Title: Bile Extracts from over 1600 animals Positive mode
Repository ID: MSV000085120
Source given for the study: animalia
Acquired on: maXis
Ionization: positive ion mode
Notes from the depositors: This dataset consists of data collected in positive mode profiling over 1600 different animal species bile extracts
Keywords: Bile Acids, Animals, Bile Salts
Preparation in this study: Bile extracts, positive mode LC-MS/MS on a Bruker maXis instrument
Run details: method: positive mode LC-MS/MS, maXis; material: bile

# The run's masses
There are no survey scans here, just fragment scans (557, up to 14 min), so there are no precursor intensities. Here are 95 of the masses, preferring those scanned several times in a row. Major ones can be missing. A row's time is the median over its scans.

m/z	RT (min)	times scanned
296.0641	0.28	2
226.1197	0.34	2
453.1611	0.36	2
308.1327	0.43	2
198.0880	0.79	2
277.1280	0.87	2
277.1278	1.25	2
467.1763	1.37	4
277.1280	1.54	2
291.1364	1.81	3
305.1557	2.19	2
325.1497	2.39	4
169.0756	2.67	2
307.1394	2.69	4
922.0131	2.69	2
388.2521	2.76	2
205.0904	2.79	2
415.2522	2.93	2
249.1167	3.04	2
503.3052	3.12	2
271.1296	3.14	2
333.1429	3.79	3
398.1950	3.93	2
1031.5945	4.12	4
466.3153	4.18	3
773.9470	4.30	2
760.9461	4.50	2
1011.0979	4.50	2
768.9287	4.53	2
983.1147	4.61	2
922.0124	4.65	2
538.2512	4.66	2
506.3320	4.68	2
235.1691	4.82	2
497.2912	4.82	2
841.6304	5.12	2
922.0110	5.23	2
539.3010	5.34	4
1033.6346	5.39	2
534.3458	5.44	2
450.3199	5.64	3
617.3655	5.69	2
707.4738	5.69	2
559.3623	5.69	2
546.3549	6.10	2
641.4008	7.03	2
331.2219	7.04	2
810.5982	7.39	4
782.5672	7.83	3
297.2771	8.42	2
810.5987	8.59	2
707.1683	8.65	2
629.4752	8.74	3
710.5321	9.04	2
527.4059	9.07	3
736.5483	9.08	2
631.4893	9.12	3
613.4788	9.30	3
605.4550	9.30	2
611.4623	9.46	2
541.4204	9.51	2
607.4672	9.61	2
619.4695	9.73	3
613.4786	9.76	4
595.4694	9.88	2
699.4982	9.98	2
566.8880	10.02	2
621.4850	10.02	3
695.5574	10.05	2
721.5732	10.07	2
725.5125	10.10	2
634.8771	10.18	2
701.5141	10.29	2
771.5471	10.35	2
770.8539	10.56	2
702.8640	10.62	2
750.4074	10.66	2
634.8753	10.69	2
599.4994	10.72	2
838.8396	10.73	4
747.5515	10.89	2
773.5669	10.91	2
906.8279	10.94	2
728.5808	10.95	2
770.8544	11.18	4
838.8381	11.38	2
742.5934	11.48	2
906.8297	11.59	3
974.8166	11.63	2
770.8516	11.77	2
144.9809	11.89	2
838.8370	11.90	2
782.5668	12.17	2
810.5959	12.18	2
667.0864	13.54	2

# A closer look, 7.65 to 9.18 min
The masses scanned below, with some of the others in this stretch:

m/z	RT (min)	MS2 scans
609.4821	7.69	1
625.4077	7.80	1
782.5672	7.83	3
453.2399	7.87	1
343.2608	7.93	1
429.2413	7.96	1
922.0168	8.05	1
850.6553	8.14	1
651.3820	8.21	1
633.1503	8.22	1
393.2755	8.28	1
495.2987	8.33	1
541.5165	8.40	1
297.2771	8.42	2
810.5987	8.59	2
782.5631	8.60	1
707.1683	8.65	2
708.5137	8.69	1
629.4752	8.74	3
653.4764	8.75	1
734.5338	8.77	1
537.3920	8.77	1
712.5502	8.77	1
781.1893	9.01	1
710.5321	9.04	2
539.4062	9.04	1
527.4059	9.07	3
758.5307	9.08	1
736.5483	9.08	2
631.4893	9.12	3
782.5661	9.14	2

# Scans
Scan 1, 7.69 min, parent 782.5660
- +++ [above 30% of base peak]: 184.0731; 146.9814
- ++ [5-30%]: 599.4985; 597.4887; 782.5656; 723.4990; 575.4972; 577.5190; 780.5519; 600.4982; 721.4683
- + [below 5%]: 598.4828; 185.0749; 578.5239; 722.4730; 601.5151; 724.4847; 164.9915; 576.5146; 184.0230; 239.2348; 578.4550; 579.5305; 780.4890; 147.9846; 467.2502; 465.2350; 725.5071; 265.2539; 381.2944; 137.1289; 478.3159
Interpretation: Tentative composition C42H82NNaO8P+. (p = 0.86).
Peak assignments: m/z 146.9814 C2H5NaO4P+ | m/z 597.4887 C39H65O4+ | m/z 782.5656 precursor

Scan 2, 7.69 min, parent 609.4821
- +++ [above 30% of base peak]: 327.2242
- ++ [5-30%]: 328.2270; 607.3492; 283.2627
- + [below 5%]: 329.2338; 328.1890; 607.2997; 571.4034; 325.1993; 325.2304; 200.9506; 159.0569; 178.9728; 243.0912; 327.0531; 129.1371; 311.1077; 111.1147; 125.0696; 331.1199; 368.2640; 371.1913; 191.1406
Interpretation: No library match. Formula candidates: C35H65N2O6+ 0.17.

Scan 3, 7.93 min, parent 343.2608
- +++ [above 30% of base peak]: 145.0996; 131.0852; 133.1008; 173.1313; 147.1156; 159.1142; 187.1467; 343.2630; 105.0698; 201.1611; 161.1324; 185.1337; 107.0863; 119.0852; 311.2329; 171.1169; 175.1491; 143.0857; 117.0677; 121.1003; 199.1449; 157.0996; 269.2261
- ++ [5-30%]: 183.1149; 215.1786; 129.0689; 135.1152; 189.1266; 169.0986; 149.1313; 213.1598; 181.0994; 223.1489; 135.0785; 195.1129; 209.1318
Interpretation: Tentatively the lipid FA 22:6 methyl ester (C23H34O2, [M+H]+). (p = 0.68).
Peak assignments: m/z 105.0698 C8H9+ | m/z 119.0852 C9H11+ | m/z 121.1003 C9H13+ | m/z 129.0689 C10H9+ | m/z 131.0852 C10H11+ | m/z 133.1008 C10H13+ | m/z 135.1152 C10H15+ | m/z 143.0857 C11H11+ | m/z 145.0996 C11H13+ | m/z 147.1156 C11H15+ | m/z 149.1313 C11H17+ | m/z 157.0996 C12H13+ | m/z 161.1324 C12H17+ | m/z 171.1169 C13H15+ | m/z 173.1313 C13H17+ | m/z 181.0994 C14H13+ | m/z 183.1149 C14H15+ | m/z 187.1467 C14H19+ | m/z 189.1266 C13H17O+ | m/z 215.1786 C16H23+ | m/z 269.2261 C20H29+ (C3H6O2 lost) | m/z 343.2630 precursor

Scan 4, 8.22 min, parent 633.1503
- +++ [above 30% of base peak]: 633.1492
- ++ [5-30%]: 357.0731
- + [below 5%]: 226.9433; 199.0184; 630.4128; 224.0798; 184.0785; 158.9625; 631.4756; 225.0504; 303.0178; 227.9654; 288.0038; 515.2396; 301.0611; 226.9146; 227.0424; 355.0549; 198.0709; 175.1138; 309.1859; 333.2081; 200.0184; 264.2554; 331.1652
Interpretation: Reads as siloxane background ion. A better scan would help confirm this. (p = 0.85)

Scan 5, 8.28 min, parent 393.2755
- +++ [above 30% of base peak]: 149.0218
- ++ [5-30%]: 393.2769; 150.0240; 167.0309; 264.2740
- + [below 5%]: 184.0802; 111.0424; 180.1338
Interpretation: The ion is C25H38NaO2+. This ion alone may not settle the call. Some main peaks are unassigned, so the spectrum may be mixed.

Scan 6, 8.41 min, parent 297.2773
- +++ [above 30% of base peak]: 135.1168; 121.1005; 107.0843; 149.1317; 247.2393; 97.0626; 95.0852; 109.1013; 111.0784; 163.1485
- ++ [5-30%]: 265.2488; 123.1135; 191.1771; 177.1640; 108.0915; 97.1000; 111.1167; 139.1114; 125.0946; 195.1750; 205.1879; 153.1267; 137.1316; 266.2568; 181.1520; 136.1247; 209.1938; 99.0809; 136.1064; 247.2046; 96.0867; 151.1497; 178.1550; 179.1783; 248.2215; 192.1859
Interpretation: Tentatively the lipid FA 18:1 methyl ester (C19H36O2, [M+H]+). (p = 0.56).
Peak assignments: m/z 95.0852 C7H11+ | m/z 97.1000 C7H13+ | m/z 99.0809 C6H11O+ | m/z 107.0843 C8H11+ | m/z 109.1013 C8H13+ | m/z 111.1167 C8H15+ | m/z 121.1005 C9H13+ | m/z 125.0946 C8H13O+ | m/z 135.1168 C10H15+ | m/z 137.1316 C10H17+ | m/z 139.1114 C9H15O+ | m/z 149.1317 C11H17+ | m/z 153.1267 C10H17O+ | m/z 163.1485 C12H19+ | m/z 179.1783 C13H23+ | m/z 247.2393 C18H31+

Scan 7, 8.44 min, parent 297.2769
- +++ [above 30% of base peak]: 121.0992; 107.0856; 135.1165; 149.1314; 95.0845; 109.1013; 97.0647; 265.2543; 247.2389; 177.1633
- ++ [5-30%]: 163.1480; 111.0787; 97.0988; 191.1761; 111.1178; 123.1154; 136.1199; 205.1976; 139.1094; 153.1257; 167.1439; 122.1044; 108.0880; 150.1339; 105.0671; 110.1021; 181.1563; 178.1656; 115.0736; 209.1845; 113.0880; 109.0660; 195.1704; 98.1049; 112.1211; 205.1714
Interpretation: The ion is C19H37O2+. (p = 1.00). Likely class: Fatty Acyls.
Peak assignments: m/z 95.0845 C7H11+ | m/z 97.0647 C6H9O+ | m/z 107.0856 C8H11+ | m/z 109.1013 C8H13+ | m/z 123.1154 C9H15+ | m/z 135.1165 C10H15+ | m/z 149.1314 C11H17+ | m/z 153.1257 C10H17O+ | m/z 163.1480 C12H19+

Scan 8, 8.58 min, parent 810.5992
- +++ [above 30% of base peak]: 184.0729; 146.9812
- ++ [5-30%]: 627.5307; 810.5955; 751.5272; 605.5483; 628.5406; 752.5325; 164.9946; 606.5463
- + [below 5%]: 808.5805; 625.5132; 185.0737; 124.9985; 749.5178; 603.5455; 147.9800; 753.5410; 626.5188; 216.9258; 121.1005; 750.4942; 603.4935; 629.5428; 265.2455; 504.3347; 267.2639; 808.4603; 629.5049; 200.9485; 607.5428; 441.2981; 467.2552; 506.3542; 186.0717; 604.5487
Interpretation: Likely formula C46H84NO8P ([M+H]+, ion C46H85NO8P+). A better scan would help confirm this. (p = 0.85).
Peak assignments: m/z 164.9946 C4H6O5P+ | m/z 184.0729 C5H15NO4P+ | m/z 605.5483 C39H73O4+ | m/z 627.5307 C41H71O4+ | m/z 751.5272 C43H76O8P+ (C3H9N lost) | m/z 810.5955 precursor

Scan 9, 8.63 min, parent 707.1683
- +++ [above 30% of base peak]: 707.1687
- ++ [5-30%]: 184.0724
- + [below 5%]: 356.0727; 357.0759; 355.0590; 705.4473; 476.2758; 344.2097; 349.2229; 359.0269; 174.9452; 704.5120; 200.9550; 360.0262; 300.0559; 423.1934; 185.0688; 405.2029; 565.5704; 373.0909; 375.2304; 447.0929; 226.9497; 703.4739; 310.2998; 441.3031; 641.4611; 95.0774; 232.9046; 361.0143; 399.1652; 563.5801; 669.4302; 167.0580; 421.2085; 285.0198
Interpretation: Reads as siloxane background ion. A better scan would help confirm this. (p = 0.93)

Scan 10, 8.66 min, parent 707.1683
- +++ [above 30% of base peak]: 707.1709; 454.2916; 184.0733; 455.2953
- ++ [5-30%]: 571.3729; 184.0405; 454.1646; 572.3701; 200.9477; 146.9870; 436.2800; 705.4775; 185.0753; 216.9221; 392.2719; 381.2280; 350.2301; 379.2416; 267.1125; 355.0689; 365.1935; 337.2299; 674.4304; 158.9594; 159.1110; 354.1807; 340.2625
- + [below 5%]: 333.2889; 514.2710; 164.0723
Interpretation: Reads as siloxane background ion. A better scan would help confirm this. (p = 0.93)

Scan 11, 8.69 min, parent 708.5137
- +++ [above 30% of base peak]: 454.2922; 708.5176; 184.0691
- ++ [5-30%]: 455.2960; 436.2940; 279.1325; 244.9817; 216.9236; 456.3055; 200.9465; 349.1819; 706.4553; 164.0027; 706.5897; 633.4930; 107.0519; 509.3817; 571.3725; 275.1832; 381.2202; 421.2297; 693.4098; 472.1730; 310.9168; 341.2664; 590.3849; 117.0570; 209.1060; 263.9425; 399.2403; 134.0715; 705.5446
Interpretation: [M+Na]+ of C42H71NO6; a weak lead is CCCCCCC=CCCCCCCCC(=O)OC1CCC2(C)C(CCC3C2CC(O)C2(C)C(C(C)CCC(=O)NCC(=O)O)CCC32)C1 or something close to it. (p = 0.64). Likely class: Steroids and steroid derivatives. A better scan would help confirm this.
Peak assignments: m/z 275.1832 C14H27O5+ | m/z 279.1325 C17H20NaO2+ | m/z 381.2202 C28H29O+ | m/z 436.2940 C27H41NaO3+• | m/z 456.3055 C26H43NNaO4+ | m/z 708.5176 precursor

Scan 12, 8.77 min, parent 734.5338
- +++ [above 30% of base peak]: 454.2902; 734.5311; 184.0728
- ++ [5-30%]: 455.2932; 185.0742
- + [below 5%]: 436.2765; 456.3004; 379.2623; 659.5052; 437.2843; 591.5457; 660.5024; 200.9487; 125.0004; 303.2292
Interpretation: Tentatively the lipid PS O-33:1 (C39H76NO9P, [M+H]+). A better scan would help confirm this. (p = 0.56).
Peak assignments: m/z 184.0728 C5H15NO4P+ | m/z 454.2902 C21H45NO7P+ | m/z 734.5311 precursor

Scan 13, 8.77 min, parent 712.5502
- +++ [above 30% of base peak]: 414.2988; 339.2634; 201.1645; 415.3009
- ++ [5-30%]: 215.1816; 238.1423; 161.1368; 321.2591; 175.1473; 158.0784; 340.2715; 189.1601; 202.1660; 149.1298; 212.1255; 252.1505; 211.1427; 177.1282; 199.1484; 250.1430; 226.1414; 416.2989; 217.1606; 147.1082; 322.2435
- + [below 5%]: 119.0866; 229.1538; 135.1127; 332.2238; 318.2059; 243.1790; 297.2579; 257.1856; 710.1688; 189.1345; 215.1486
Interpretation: Tentative composition C44H74NO6+. A better scan would help confirm this.

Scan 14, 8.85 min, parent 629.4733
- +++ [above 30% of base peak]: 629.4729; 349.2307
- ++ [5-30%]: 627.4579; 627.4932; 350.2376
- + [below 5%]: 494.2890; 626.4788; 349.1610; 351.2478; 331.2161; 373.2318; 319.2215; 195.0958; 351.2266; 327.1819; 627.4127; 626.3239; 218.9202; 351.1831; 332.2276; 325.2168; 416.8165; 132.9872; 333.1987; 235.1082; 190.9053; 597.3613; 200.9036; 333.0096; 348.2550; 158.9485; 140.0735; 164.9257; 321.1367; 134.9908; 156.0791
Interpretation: Tentative composition C37H66NaO6+. This ion alone may not settle the call.

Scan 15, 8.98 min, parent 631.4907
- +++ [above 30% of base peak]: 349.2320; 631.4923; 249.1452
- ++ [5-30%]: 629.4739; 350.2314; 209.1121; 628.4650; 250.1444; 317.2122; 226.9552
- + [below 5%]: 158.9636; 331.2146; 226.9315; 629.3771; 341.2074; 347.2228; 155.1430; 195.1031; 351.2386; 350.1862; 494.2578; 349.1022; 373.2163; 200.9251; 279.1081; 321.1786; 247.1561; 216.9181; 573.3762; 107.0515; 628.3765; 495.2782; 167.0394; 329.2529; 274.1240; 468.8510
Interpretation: Likely formula C37H68O6 ([M+Na]+, ion C37H68NaO6+). (p = 0.91). Likely class: Glycerolipids. A better scan would help confirm this.
Peak assignments: m/z 249.1452 C13H22NaO3+ | m/z 349.2320 C19H34NaO4+ | m/z 631.4923 precursor

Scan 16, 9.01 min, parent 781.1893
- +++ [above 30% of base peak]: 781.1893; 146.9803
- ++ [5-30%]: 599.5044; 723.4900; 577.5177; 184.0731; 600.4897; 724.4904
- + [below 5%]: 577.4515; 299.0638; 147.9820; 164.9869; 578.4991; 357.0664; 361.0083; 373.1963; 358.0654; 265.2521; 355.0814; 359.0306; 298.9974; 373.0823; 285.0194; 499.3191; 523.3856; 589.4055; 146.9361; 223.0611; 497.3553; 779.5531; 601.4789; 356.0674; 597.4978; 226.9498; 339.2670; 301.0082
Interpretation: Reads as siloxane background ion. A better scan would help confirm this. (p = 0.93)

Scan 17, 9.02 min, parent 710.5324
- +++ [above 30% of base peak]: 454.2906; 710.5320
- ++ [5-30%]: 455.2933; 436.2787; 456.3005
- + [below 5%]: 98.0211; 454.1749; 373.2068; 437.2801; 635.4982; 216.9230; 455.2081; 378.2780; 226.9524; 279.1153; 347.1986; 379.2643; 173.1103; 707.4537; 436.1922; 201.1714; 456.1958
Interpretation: [M+Na]+ of C42H73NO6; a weak lead is CCCCCCCCCCCCCCCC(=O)OC1CCC2(C)C(CCC3C2CC(O)C2(C)C(C(C)CCC(=O)NCC(=O)O)CCC32)C1 or something close to it. (p = 0.51).
Peak assignments: m/z 436.2787 C26H39NNaO3+ | m/z 454.2906 C26H41NNaO4+ | m/z 710.5320 precursor
Structure candidates for C42H73NO6 [M+Na]+, most likely first: CCCCCCCCCCCCCCCC(=O)OC1CCC2(C)C(CCC3C2CC(O)C2(C)C(C(C)CCC(=O)NCC(=O)O)CCC32)C1 (39%) | CCCCCCCCCCCCCCCC(=O)OC1CC2C(CCC3CC(O)CCC32C)C2CCC(C(C)CCC(=O)NCC(=O)O)C12C (in silico) (4%) | CCCCCCCCCCCCCCCC(=O)OC1CC2CC(O)CCC2(C)C2CCC3(C)C(C(C)CCC(=O)NCC(=O)O)CCC3C12 (in silico) (4%) | not listed (53%)

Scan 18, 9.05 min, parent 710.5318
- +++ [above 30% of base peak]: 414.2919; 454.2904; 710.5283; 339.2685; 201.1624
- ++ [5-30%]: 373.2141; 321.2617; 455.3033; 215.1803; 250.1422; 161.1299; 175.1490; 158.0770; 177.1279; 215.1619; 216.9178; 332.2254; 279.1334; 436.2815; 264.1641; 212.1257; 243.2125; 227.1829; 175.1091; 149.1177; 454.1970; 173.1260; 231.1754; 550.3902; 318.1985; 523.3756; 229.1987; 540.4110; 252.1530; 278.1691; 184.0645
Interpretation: Likely formula C42H73NO6 ([M+Na]+, ion C42H73NNaO6+). (p = 0.87). Likely class: Steroids and steroid derivatives. A better scan would help confirm this.
Peak assignments: m/z 149.1177 C7H17O3+ | m/z 158.0770 C5H13NNaO3+ | m/z 175.1091 C10H16NaO+ | m/z 177.1279 C12H17O+ | m/z 201.1624 C15H21+ | m/z 212.1257 C9H19NNaO3+ | m/z 215.1619 C12H23O3+ | m/z 250.1422 C14H20NO3+ | m/z 279.1334 C17H20NaO2+ | m/z 321.2617 C17H37O5+ | m/z 339.2685 C24H35O+ | m/z 436.2815 C26H39NNaO3+ | m/z 454.2904 C26H41NNaO4+ | m/z 523.3756 C32H52NaO4+ | m/z 710.5283 precursor
Structure candidates for C42H73NO6 [M+Na]+, most likely first: CCCCCCCCCCCCCCCC(=O)OC1CCC2(C)C(CCC3C2CC(O)C2(C)C(C(C)CCC(=O)NCC(=O)O)CCC32)C1 (29%) | CCCCCCCCCCCCCCCC(=O)OC1CCC2(C)C(C1)CC(O)C1C2CCC2(C)C(C(C)CCC(=O)NCC(=O)O)CCC12 (in silico) (8%) | CCCCCCCCCCCCCCCC(=O)OC1CC2CC(O)CCC2(C)C2CCC3(C)C(C(C)CCC(=O)NCC(=O)O)CCC3C12 (in silico) (3%) | not listed (60%)

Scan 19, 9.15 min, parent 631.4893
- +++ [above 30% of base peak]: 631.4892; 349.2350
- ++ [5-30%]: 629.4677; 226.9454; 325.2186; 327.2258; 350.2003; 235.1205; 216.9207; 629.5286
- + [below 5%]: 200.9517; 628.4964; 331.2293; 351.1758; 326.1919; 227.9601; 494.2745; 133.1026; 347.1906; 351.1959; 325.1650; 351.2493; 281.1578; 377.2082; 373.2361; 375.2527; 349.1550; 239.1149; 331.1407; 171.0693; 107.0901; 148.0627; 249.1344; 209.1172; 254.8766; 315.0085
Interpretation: The ion is C37H68NaO6+. A better scan would help confirm this.

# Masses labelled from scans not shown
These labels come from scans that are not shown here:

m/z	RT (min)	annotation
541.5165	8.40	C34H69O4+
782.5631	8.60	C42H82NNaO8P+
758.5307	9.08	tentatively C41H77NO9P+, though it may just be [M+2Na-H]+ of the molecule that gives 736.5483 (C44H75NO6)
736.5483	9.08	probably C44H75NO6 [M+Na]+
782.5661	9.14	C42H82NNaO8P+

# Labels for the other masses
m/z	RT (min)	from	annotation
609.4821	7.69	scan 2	no label
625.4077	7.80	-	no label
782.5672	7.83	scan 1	tentatively C42H82NNaO8P+
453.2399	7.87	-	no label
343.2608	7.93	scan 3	tentatively FA 22:6 methyl ester, C23H34O2 [M+H]+
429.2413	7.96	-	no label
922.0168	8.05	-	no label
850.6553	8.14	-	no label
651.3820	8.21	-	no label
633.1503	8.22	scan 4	probably a siloxane background ion
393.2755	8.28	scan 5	probably C25H38NaO2+ (the spectrum may be mixed)
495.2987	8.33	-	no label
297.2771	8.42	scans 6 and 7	tentatively FA 18:1 methyl ester, C19H36O2 [M+H]+
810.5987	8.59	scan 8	probably C46H84NO8P [M+H]+
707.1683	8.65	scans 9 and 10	probably a siloxane background ion
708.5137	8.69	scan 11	tentatively CCCCCCC=CCCCCCCCC(=O)OC1CCC2(C)C(CCC3C2CC(O)C2(C)C(C(C)CCC(=O)NCC(=O)O)CCC32)C1 or an isomer, C42H71NO6 [M+Na]+
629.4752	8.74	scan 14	tentatively C37H66NaO6+
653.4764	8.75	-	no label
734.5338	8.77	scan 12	tentatively PS O-33:1, C39H76NO9P [M+H]+
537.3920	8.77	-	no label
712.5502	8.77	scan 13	tentatively C44H74NO6+
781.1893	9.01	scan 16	probably a siloxane background ion
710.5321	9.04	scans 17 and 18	tentatively CCCCCCCCCCCCCCCC(=O)OC1CCC2(C)C(CCC3C2CC(O)C2(C)C(C(C)CCC(=O)NCC(=O)O)CCC32)C1 or an isomer, C42H73NO6 [M+Na]+
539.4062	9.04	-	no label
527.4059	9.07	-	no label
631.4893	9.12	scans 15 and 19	probably C37H68O6 [M+Na]+